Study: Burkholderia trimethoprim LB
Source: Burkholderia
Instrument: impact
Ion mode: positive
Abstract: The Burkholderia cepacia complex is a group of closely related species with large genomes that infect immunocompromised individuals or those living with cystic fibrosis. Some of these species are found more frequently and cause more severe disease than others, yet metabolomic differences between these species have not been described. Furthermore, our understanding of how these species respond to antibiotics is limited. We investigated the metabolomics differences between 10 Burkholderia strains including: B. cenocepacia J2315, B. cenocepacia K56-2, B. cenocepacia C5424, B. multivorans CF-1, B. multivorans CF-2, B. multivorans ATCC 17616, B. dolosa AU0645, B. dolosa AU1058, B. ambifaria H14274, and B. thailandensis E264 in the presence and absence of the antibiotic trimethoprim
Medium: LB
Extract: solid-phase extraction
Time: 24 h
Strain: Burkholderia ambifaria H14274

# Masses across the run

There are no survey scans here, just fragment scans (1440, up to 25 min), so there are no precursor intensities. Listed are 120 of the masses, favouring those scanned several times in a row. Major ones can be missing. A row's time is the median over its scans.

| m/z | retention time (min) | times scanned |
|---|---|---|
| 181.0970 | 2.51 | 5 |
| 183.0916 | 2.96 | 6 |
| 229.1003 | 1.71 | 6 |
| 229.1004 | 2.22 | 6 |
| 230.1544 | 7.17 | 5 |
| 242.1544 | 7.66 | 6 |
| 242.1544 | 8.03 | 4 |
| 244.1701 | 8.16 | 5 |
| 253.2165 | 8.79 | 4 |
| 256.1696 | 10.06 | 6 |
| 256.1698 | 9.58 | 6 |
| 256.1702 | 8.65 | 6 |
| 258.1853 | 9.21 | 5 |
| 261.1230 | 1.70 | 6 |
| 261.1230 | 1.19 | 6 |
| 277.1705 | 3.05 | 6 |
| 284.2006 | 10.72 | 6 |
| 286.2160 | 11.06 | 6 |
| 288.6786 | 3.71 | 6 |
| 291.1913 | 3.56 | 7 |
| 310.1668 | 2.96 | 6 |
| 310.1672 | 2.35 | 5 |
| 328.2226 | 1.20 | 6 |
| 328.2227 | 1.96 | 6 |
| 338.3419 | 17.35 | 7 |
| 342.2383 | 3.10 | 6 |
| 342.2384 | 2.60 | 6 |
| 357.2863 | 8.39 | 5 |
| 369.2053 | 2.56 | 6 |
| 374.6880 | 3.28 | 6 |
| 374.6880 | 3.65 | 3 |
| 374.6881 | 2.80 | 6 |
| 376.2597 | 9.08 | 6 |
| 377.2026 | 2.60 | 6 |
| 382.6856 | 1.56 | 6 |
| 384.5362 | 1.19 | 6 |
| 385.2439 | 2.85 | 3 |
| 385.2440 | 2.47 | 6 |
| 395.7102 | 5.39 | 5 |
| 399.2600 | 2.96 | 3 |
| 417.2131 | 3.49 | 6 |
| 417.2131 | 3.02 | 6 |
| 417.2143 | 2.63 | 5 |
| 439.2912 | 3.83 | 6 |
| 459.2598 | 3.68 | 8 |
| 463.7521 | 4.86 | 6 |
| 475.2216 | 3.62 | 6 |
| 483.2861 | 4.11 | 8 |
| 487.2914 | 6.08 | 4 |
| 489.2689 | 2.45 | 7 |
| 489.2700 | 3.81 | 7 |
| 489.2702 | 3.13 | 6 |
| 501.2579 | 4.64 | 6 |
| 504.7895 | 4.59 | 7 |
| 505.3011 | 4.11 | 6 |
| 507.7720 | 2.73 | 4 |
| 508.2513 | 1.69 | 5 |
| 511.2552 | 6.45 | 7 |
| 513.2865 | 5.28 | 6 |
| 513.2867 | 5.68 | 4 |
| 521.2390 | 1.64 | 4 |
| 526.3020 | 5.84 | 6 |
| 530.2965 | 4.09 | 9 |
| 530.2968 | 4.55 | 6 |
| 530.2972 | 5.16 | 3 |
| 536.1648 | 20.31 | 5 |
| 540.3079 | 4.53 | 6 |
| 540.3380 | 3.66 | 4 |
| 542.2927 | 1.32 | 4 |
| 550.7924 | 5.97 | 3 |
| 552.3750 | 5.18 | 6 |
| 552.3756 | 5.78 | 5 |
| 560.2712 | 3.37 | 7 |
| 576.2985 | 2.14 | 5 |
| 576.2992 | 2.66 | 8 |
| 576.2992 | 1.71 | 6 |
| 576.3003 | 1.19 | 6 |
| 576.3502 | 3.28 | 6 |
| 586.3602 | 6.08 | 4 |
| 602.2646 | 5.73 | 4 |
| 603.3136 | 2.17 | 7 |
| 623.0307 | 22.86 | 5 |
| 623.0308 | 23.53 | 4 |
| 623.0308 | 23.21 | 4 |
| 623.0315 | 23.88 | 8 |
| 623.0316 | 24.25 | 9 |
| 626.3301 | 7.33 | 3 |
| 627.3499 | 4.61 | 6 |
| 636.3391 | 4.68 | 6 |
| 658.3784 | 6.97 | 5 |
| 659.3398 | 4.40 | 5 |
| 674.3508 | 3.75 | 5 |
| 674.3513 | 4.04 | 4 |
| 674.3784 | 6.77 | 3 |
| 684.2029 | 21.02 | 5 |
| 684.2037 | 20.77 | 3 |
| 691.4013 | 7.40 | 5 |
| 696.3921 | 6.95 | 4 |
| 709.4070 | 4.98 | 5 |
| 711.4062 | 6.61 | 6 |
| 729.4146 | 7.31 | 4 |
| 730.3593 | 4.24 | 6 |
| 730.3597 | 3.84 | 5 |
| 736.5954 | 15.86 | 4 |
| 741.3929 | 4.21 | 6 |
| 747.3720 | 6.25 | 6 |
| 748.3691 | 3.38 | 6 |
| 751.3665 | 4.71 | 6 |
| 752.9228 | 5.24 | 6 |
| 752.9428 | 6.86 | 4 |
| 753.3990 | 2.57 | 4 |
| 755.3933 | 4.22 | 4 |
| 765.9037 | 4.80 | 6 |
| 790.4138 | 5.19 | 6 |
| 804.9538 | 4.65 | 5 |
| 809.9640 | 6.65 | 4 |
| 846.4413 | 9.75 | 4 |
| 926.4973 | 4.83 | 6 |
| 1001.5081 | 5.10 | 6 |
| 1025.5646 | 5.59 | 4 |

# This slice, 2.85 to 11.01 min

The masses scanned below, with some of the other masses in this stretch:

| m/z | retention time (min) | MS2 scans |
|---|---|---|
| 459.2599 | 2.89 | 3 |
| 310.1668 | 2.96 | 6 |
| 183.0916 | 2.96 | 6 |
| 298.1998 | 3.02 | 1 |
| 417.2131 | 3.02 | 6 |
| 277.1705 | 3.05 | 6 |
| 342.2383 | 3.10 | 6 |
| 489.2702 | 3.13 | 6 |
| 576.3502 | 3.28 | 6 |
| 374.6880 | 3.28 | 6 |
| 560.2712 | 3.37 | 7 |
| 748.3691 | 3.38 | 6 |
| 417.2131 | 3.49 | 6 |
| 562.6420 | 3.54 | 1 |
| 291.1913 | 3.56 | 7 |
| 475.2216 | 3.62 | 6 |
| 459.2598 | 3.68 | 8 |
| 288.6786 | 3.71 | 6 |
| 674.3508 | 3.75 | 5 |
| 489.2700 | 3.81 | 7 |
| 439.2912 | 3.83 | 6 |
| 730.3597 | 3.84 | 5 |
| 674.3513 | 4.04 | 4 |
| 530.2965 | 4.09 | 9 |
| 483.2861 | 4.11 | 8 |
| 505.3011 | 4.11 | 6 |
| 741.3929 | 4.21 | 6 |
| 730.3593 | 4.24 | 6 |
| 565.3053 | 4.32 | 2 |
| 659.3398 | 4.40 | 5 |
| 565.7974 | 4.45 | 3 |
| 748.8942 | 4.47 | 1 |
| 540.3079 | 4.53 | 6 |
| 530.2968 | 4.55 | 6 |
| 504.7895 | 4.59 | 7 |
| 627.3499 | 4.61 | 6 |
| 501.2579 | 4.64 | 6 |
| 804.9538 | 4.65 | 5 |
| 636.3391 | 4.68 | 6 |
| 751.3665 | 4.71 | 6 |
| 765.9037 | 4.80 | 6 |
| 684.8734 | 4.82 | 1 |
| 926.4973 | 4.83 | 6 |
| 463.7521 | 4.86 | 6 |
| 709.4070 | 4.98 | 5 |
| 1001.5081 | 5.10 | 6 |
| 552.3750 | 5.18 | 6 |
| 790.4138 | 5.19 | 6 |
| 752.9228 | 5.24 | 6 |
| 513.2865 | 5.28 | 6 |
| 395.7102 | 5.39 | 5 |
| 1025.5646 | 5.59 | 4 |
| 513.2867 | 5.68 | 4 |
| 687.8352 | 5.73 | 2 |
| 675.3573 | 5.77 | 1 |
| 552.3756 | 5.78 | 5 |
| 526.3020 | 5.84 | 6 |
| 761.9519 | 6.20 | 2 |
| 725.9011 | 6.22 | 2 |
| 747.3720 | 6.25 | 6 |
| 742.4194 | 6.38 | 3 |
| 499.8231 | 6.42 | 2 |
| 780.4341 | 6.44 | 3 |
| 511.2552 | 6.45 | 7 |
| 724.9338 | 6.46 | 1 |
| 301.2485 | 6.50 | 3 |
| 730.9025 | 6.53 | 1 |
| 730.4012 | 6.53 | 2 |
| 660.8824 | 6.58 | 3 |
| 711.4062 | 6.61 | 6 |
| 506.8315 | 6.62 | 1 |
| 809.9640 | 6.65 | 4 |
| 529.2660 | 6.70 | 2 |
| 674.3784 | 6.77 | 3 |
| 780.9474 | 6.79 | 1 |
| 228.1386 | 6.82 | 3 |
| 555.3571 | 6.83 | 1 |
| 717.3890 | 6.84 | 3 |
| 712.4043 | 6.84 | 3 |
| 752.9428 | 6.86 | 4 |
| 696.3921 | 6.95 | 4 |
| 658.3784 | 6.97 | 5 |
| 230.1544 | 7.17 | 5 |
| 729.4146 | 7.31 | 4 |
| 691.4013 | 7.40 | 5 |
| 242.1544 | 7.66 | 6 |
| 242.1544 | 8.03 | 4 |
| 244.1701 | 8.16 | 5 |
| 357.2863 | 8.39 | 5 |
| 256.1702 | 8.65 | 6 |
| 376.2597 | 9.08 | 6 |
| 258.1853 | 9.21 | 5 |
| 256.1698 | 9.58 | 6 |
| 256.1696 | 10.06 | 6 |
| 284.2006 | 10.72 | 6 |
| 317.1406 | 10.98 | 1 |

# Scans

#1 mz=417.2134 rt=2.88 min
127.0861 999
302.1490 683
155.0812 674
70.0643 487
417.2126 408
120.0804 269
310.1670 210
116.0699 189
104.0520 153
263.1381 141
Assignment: Likely formula C21H28N4O5 ([M+H]+, ion C21H29N4O5+). Estimated probability 0.99. Likely class: Polypeptides.
Structure candidates for C21H28N4O5 [M+H]+, most likely first:
- 0.17 NCC(=O)N1CCCC1C(=O)NC(Cc1ccccc1)C(=O)N1CCCC1C(=O)O (in silico)
- 0.83 none of these

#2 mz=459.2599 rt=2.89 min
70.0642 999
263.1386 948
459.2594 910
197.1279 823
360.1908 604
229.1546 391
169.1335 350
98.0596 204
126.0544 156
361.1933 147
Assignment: Likely formula C24H34N4O5 ([M+H]+, ion C24H35N4O5+). Estimated probability 0.99.
Structure candidates for C24H34N4O5 [M+H]+, most likely first:
- 0.22 CC(C)C(N)C(=O)N1CCCC1C(=O)N1CCCC1C(=O)NC(Cc1ccccc1)C(=O)O (in silico)
- 0.78 none of these

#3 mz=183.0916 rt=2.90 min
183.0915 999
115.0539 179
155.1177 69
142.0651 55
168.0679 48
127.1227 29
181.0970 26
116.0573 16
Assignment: The ion is C12H11N2+. Estimated probability 1.00. Likely class: Harmala alkaloids.

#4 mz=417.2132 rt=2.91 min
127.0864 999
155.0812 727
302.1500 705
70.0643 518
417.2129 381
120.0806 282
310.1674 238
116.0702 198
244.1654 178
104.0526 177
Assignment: Likely formula C21H28N4O5 ([M+H]+, ion C21H29N4O5+). Estimated probability 0.99.
Structure candidates for C21H28N4O5 [M+H]+, most likely first:
- 0.17 NCC(=O)N1CCCC1C(=O)NC(Cc1ccccc1)C(=O)N1CCCC1C(=O)O (in silico)
- 0.83 none of these

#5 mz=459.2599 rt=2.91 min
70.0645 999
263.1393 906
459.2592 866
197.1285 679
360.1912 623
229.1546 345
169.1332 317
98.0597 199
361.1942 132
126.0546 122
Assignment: Likely formula C24H34N4O5 ([M+H]+, ion C24H35N4O5+). Estimated probability 0.99. Likely class: Polypeptides.
Structure candidates for C24H34N4O5 [M+H]+, most likely first:
- 0.22 CC(C)C(N)C(=O)N1CCCC1C(=O)N1CCCC1C(=O)NC(Cc1ccccc1)C(=O)O (in silico)
- 0.78 none of these

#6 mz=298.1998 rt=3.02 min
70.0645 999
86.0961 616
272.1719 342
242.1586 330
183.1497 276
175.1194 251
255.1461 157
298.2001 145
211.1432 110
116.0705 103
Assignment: Low-mass fragments fit 116.0705 C5H10NO2+, 86.0961 C5H12N+, 70.0645 C4H8N+. Commonly read as 86.0961 (leucine or isoleucine immonium), 70.0645 (proline immonium), though other structures fit. No formula scored well. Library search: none.

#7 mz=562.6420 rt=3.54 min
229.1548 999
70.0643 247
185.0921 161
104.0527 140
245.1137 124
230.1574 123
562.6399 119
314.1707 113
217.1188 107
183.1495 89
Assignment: Low-mass fragments fit 70.0643 C4H8N+. Commonly read as 70.0643 (proline immonium), though other structures fit. No formula scored well. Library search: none.

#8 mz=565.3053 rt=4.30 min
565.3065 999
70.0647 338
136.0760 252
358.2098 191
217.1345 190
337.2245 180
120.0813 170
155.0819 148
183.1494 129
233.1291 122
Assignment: Low-mass fragments fit 136.0760 C8H10NO+, 120.0813 C8H10N+, 70.0647 C4H8N+. Commonly read as 136.0760 (tyrosine immonium), 120.0813 (phenylalanine immonium), 70.0647 (proline immonium), though other structures fit. No formula scored well. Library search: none.

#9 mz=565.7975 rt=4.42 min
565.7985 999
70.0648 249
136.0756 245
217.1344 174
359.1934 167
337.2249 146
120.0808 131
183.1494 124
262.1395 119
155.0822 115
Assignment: Low-mass fragments fit 120.0808 C8H10N+, 70.0648 C4H8N+. Commonly read as 120.0808 (phenylalanine immonium), 70.0648 (proline immonium), though other structures fit. No formula scored well. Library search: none.

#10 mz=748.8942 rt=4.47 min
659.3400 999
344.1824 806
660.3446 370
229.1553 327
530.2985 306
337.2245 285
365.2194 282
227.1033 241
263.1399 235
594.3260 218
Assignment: No formula scored well. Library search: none.

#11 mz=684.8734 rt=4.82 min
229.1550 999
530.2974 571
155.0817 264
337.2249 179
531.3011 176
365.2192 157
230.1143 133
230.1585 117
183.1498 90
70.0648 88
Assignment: Low-mass fragments fit 70.0648 C4H8N+. No formula scored well. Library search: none.

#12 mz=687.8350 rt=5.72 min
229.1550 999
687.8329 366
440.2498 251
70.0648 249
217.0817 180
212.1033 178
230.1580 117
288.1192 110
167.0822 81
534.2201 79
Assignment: Low-mass fragments fit 70.0648 C4H8N+. Commonly read as 70.0648 (proline immonium), though other structures fit. No formula scored well. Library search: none.

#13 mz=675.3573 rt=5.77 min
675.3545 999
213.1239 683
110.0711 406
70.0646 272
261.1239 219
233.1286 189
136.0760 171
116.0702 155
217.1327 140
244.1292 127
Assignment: Low-mass fragments fit 136.0760 C8H10NO+, 116.0702 C5H10NO2+, 70.0646 C4H8N+. Commonly read as 136.0760 (tyrosine immonium), 70.0646 (proline immonium), though other structures fit. No formula scored well. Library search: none.

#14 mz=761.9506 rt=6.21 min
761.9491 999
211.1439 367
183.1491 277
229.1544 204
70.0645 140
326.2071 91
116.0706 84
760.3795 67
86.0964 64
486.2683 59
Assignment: Low-mass fragments fit 116.0706 C5H10NO2+, 86.0964 C5H12N+, 70.0645 C4H8N+. Commonly read as 86.0964 (leucine or isoleucine immonium), 70.0645 (proline immonium), though other structures fit. No formula scored well. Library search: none.

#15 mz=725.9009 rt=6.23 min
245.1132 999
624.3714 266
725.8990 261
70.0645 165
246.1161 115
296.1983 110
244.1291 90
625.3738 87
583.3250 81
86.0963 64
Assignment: Low-mass fragments fit 86.0963 C5H12N+, 70.0645 C4H8N+. Commonly read as 70.0645 (proline immonium), though other structures fit. No formula scored well. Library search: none.

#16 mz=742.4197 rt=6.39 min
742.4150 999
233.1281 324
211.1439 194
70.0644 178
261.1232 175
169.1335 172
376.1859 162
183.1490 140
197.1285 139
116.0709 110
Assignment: Low-mass fragments fit 116.0709 C5H10NO2+, 70.0644 C4H8N+. Commonly read as 70.0644 (proline immonium), though other structures fit. No formula scored well. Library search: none.

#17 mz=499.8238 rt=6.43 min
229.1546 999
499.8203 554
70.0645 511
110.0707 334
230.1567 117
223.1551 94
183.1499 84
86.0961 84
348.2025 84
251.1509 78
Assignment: Low-mass fragments fit 110.0707 C5H8N3+, 86.0961 C5H12N+, 70.0645 C4H8N+. Commonly read as 110.0707 (histidine immonium), 70.0645 (proline immonium), though other structures fit. No formula scored well. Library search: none.

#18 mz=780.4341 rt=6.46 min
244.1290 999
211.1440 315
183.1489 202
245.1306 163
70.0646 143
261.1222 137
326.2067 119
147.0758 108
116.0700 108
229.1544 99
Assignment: Low-mass fragments fit 147.0758 C5H11N2O3+, 116.0700 C5H10NO2+, 70.0646 C4H8N+. No formula scored well. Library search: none.

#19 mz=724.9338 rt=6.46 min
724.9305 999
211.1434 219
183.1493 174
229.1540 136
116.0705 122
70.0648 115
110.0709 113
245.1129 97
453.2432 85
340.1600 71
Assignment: Low-mass fragments fit 116.0705 C5H10NO2+, 110.0709 C5H8N3+, 70.0648 C4H8N+. Commonly read as 110.0709 (histidine immonium), 70.0648 (proline immonium), though other structures fit. No formula scored well. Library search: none.

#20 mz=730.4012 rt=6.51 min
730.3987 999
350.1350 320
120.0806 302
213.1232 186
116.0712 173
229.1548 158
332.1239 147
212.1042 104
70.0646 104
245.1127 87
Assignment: Low-mass fragments fit 120.0806 C8H10N+, 116.0712 C5H10NO2+, 70.0646 C4H8N+. Commonly read as 120.0806 (phenylalanine immonium), 70.0646 (proline immonium), though other structures fit. No formula scored well. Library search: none.

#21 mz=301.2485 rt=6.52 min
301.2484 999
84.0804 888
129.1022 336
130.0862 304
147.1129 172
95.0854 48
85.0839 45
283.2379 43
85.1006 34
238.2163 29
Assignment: Tentatively Lys-C10:0, CCCCCCCCCC(=O)NC(CCCCN)C(=O)O (C16H32N2O3, [M+H]+). Estimated probability 0.66.
Structure candidates for C16H32N2O3 [M+H]+, most likely first:
- 0.66 Lys-C10:0, CCCCCCCCCC(=O)NC(CCCCN)C(=O)O
- 0.34 none of these

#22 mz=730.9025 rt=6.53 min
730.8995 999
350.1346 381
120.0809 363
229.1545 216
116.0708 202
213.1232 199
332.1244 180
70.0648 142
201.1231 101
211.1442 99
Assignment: Low-mass fragments fit 120.0809 C8H10N+, 116.0708 C5H10NO2+, 70.0648 C4H8N+. Commonly read as 120.0809 (phenylalanine immonium), 70.0648 (proline immonium), though other structures fit. No formula scored well. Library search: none.

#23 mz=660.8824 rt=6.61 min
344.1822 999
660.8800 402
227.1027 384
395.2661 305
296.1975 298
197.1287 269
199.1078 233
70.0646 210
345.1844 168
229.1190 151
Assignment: Low-mass fragments fit 70.0646 C4H8N+. Commonly read as 70.0646 (proline immonium), though other structures fit. No formula scored well. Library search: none.

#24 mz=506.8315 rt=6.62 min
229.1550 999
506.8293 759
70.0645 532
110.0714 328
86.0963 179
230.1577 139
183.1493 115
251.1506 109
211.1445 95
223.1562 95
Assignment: Low-mass fragments fit 86.0963 C5H12N+, 70.0645 C4H8N+. Commonly read as 86.0963 (leucine or isoleucine immonium), 70.0645 (proline immonium), though other structures fit. No formula scored well. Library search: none.

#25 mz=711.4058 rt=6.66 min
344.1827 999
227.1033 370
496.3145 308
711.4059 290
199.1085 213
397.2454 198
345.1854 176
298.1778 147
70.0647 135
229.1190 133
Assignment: Low-mass fragments fit 70.0647 C4H8N+. No formula scored well. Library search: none.

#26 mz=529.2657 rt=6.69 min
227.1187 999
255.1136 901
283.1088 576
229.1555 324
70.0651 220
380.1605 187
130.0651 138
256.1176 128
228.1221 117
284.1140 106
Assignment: Best ion formula, uncertain: C27H37N4O7+. Another ion of the same compound would help confirm this. Estimated probability 0.89.

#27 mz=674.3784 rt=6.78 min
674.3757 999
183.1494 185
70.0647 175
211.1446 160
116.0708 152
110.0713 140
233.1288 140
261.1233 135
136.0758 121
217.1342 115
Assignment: Low-mass fragments fit 136.0758 C8H10NO+, 116.0708 C5H10NO2+, 70.0647 C4H8N+. Commonly read as 136.0758 (tyrosine immonium), 70.0647 (proline immonium), though other structures fit. No formula scored well. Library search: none.

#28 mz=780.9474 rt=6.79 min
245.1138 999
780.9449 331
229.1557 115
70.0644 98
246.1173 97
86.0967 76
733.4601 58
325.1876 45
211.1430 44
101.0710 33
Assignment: Low-mass fragments fit 86.0967 C5H12N+, 70.0644 C4H8N+. No formula scored well. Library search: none.

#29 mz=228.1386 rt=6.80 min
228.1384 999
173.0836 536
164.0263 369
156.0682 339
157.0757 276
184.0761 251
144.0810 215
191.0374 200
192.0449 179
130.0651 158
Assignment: Low-mass fragments fit 157.0757 C10H9N2+, 144.0810 C10H10N+, 130.0651 C9H8N+. Commonly read as 130.0651 (indole methylene), though other structures fit. No formula scored well. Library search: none.

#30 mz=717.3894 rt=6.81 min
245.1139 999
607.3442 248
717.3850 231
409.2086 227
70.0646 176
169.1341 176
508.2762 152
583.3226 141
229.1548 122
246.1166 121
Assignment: Low-mass fragments fit 169.1341 C9H17N2O+, 70.0646 C4H8N+. Commonly read as 70.0646 (proline immonium), though other structures fit. No formula scored well. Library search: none.

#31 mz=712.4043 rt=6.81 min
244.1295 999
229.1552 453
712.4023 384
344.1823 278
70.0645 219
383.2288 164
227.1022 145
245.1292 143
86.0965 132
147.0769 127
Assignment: Low-mass fragments fit 86.0965 C5H12N+, 70.0645 C4H8N+. Commonly read as 70.0645 (proline immonium), though other structures fit. No formula scored well. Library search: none.

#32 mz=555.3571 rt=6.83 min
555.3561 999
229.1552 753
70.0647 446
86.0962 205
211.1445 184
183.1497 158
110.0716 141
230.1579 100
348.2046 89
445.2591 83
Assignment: Low-mass fragments fit 86.0962 C5H12N+, 70.0647 C4H8N+. Commonly read as 86.0962 (leucine or isoleucine immonium), 70.0647 (proline immonium), though other structures fit. No formula scored well. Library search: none.

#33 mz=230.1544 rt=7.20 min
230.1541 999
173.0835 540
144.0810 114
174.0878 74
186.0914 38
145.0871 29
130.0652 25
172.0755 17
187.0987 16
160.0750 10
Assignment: Tentatively 3-Methyl-2-pentyl-1H-quinolin-4-one, CCCCCc1[nH]c2ccccc2c(=O)c1C (C15H19NO, [M+H]+). Estimated probability 0.62. Likely class: Quinolines and derivatives.
Structure candidates for C15H19NO [M+H]+, most likely first:
- 0.62 3-Methyl-2-pentyl-1H-quinolin-4-one, CCCCCc1[nH]c2ccccc2c(=O)c1C
- 0.04 1-Methyl-2-pentyl-4(1H)-quinolinone, CCCCCc1cc(=O)c2ccccc2n1C
- 0.04 2-methyl-3-pentyl-1H-quinolin-4-one, CCCCCc1c(C)[nH]c2ccccc2c1=O
- 0.30 none of these

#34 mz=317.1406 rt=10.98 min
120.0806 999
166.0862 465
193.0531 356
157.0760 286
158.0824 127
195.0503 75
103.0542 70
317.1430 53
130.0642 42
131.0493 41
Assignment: Likely formula C18H21ClN2O ([M+H]+, ion C18H22ClN2O+). Estimated probability 0.89.
Structure candidates for C18H21ClN2O [M+H]+, most likely first:
- 0.14 Cc1cc(Cl)c(NC(=O)CC2CCCCC2)c2cccnc12 (in silico)
- 0.86 none of these

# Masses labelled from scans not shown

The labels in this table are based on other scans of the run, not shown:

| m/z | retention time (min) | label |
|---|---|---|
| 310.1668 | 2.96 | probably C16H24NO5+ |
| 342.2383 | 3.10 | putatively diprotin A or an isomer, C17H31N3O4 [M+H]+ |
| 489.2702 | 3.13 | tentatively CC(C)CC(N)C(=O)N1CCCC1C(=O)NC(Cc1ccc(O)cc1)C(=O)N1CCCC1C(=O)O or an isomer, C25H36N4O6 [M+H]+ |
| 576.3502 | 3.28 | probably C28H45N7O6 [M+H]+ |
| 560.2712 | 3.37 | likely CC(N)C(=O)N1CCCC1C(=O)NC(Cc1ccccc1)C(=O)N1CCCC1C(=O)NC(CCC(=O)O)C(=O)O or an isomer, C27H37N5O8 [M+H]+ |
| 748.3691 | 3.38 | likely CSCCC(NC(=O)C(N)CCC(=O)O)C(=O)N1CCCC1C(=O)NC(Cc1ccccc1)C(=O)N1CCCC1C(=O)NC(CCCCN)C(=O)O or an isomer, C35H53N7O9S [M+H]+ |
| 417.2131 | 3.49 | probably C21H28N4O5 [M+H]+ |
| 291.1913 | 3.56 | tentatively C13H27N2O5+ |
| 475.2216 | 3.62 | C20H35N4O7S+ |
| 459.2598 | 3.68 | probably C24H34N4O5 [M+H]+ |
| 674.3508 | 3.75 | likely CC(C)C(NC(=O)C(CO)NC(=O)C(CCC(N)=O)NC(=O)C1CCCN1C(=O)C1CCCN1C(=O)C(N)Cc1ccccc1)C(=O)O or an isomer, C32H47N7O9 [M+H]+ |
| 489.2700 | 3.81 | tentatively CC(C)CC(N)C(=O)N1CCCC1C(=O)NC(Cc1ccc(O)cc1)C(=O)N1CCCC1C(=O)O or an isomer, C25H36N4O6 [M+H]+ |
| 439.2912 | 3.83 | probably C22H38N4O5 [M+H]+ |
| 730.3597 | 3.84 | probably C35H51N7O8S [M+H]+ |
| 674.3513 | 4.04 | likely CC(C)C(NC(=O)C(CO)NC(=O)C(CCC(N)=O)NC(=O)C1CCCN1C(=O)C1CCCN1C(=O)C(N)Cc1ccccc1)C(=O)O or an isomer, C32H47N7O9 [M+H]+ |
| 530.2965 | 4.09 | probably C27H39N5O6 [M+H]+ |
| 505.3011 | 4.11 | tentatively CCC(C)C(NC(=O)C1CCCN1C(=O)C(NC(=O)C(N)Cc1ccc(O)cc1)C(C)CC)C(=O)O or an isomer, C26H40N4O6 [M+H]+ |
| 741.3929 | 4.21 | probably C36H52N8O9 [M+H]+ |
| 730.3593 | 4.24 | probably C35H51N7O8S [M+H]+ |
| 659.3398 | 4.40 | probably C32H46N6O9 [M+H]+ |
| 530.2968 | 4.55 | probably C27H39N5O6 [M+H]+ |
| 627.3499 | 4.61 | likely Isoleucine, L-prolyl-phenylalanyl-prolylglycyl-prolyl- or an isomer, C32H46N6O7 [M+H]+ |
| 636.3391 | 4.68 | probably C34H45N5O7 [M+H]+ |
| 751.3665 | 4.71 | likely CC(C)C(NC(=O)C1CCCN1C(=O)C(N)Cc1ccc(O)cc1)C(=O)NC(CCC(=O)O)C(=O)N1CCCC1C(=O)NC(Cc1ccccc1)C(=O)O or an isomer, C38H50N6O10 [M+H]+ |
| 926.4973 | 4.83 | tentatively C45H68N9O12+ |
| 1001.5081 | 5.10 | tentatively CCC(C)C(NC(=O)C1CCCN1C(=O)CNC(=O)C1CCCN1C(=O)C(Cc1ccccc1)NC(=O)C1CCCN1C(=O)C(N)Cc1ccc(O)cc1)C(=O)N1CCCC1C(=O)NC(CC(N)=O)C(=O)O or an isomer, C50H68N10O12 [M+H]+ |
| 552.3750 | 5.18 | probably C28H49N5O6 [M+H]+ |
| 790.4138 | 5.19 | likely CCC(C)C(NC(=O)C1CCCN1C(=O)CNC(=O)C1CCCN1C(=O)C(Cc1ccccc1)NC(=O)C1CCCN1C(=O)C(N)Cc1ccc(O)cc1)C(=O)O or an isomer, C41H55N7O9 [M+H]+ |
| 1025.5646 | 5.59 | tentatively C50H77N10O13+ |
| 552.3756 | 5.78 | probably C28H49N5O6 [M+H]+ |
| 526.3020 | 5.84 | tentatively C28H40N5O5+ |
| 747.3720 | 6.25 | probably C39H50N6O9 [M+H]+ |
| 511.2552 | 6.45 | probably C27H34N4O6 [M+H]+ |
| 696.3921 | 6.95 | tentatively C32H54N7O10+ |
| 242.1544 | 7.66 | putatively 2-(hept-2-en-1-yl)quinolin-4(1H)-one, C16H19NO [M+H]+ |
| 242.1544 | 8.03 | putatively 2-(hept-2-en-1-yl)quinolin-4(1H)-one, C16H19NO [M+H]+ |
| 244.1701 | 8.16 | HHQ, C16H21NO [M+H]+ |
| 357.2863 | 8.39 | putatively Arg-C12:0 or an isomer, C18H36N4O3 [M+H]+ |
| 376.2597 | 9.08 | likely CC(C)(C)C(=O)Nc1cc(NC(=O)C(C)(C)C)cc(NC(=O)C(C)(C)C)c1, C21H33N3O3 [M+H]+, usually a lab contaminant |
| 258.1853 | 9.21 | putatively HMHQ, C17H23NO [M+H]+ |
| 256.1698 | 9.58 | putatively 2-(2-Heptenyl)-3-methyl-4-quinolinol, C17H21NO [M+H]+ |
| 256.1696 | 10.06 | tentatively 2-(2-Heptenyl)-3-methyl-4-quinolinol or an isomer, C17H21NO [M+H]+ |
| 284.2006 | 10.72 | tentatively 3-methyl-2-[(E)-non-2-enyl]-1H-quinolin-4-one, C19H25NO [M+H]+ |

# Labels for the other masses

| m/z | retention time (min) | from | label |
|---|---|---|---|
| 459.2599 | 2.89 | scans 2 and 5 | probably C24H34N4O5 [M+H]+ |
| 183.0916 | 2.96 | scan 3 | C12H11N2+ |
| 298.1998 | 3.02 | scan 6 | unknown |
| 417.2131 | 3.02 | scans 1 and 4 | probably C21H28N4O5 [M+H]+ |
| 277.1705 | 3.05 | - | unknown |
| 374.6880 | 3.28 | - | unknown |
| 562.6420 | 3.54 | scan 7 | unknown |
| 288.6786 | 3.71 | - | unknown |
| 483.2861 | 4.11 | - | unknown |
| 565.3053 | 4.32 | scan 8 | unknown |
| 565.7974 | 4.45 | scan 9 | unknown |
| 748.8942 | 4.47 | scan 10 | unknown |
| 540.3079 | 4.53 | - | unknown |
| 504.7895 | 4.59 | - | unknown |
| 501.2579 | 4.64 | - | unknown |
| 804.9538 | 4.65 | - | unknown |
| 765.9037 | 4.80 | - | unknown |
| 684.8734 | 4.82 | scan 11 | unknown |
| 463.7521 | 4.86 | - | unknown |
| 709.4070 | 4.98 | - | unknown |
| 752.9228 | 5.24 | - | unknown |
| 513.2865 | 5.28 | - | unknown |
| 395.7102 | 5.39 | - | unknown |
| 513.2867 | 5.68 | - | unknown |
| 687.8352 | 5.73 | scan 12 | unknown |
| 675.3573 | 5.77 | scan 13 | unknown |
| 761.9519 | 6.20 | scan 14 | unknown |
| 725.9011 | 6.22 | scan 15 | unknown |
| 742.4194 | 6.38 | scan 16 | unknown |
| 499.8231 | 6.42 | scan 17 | unknown |
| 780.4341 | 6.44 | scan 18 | unknown |
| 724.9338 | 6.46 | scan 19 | unknown |
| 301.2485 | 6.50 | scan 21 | tentatively Lys-C10:0, C16H32N2O3 [M+H]+ |
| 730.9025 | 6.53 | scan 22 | unknown |
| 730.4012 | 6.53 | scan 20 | unknown |
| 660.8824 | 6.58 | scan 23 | unknown |
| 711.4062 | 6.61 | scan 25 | unknown |
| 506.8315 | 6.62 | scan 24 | unknown |
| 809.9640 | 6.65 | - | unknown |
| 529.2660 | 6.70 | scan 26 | tentatively C27H37N4O7+ |
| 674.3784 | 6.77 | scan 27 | unknown |
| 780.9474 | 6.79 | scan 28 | unknown |
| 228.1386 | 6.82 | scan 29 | unknown |
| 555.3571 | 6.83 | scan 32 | unknown |
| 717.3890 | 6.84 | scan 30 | unknown |
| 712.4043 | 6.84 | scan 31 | unknown |
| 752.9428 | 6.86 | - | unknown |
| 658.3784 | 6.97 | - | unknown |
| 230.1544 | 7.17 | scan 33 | tentatively 3-Methyl-2-pentyl-1H-quinolin-4-one, C15H19NO [M+H]+ |
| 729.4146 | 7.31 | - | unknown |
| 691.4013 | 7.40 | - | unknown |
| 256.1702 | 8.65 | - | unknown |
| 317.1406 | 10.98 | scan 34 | probably C18H21ClN2O [M+H]+ |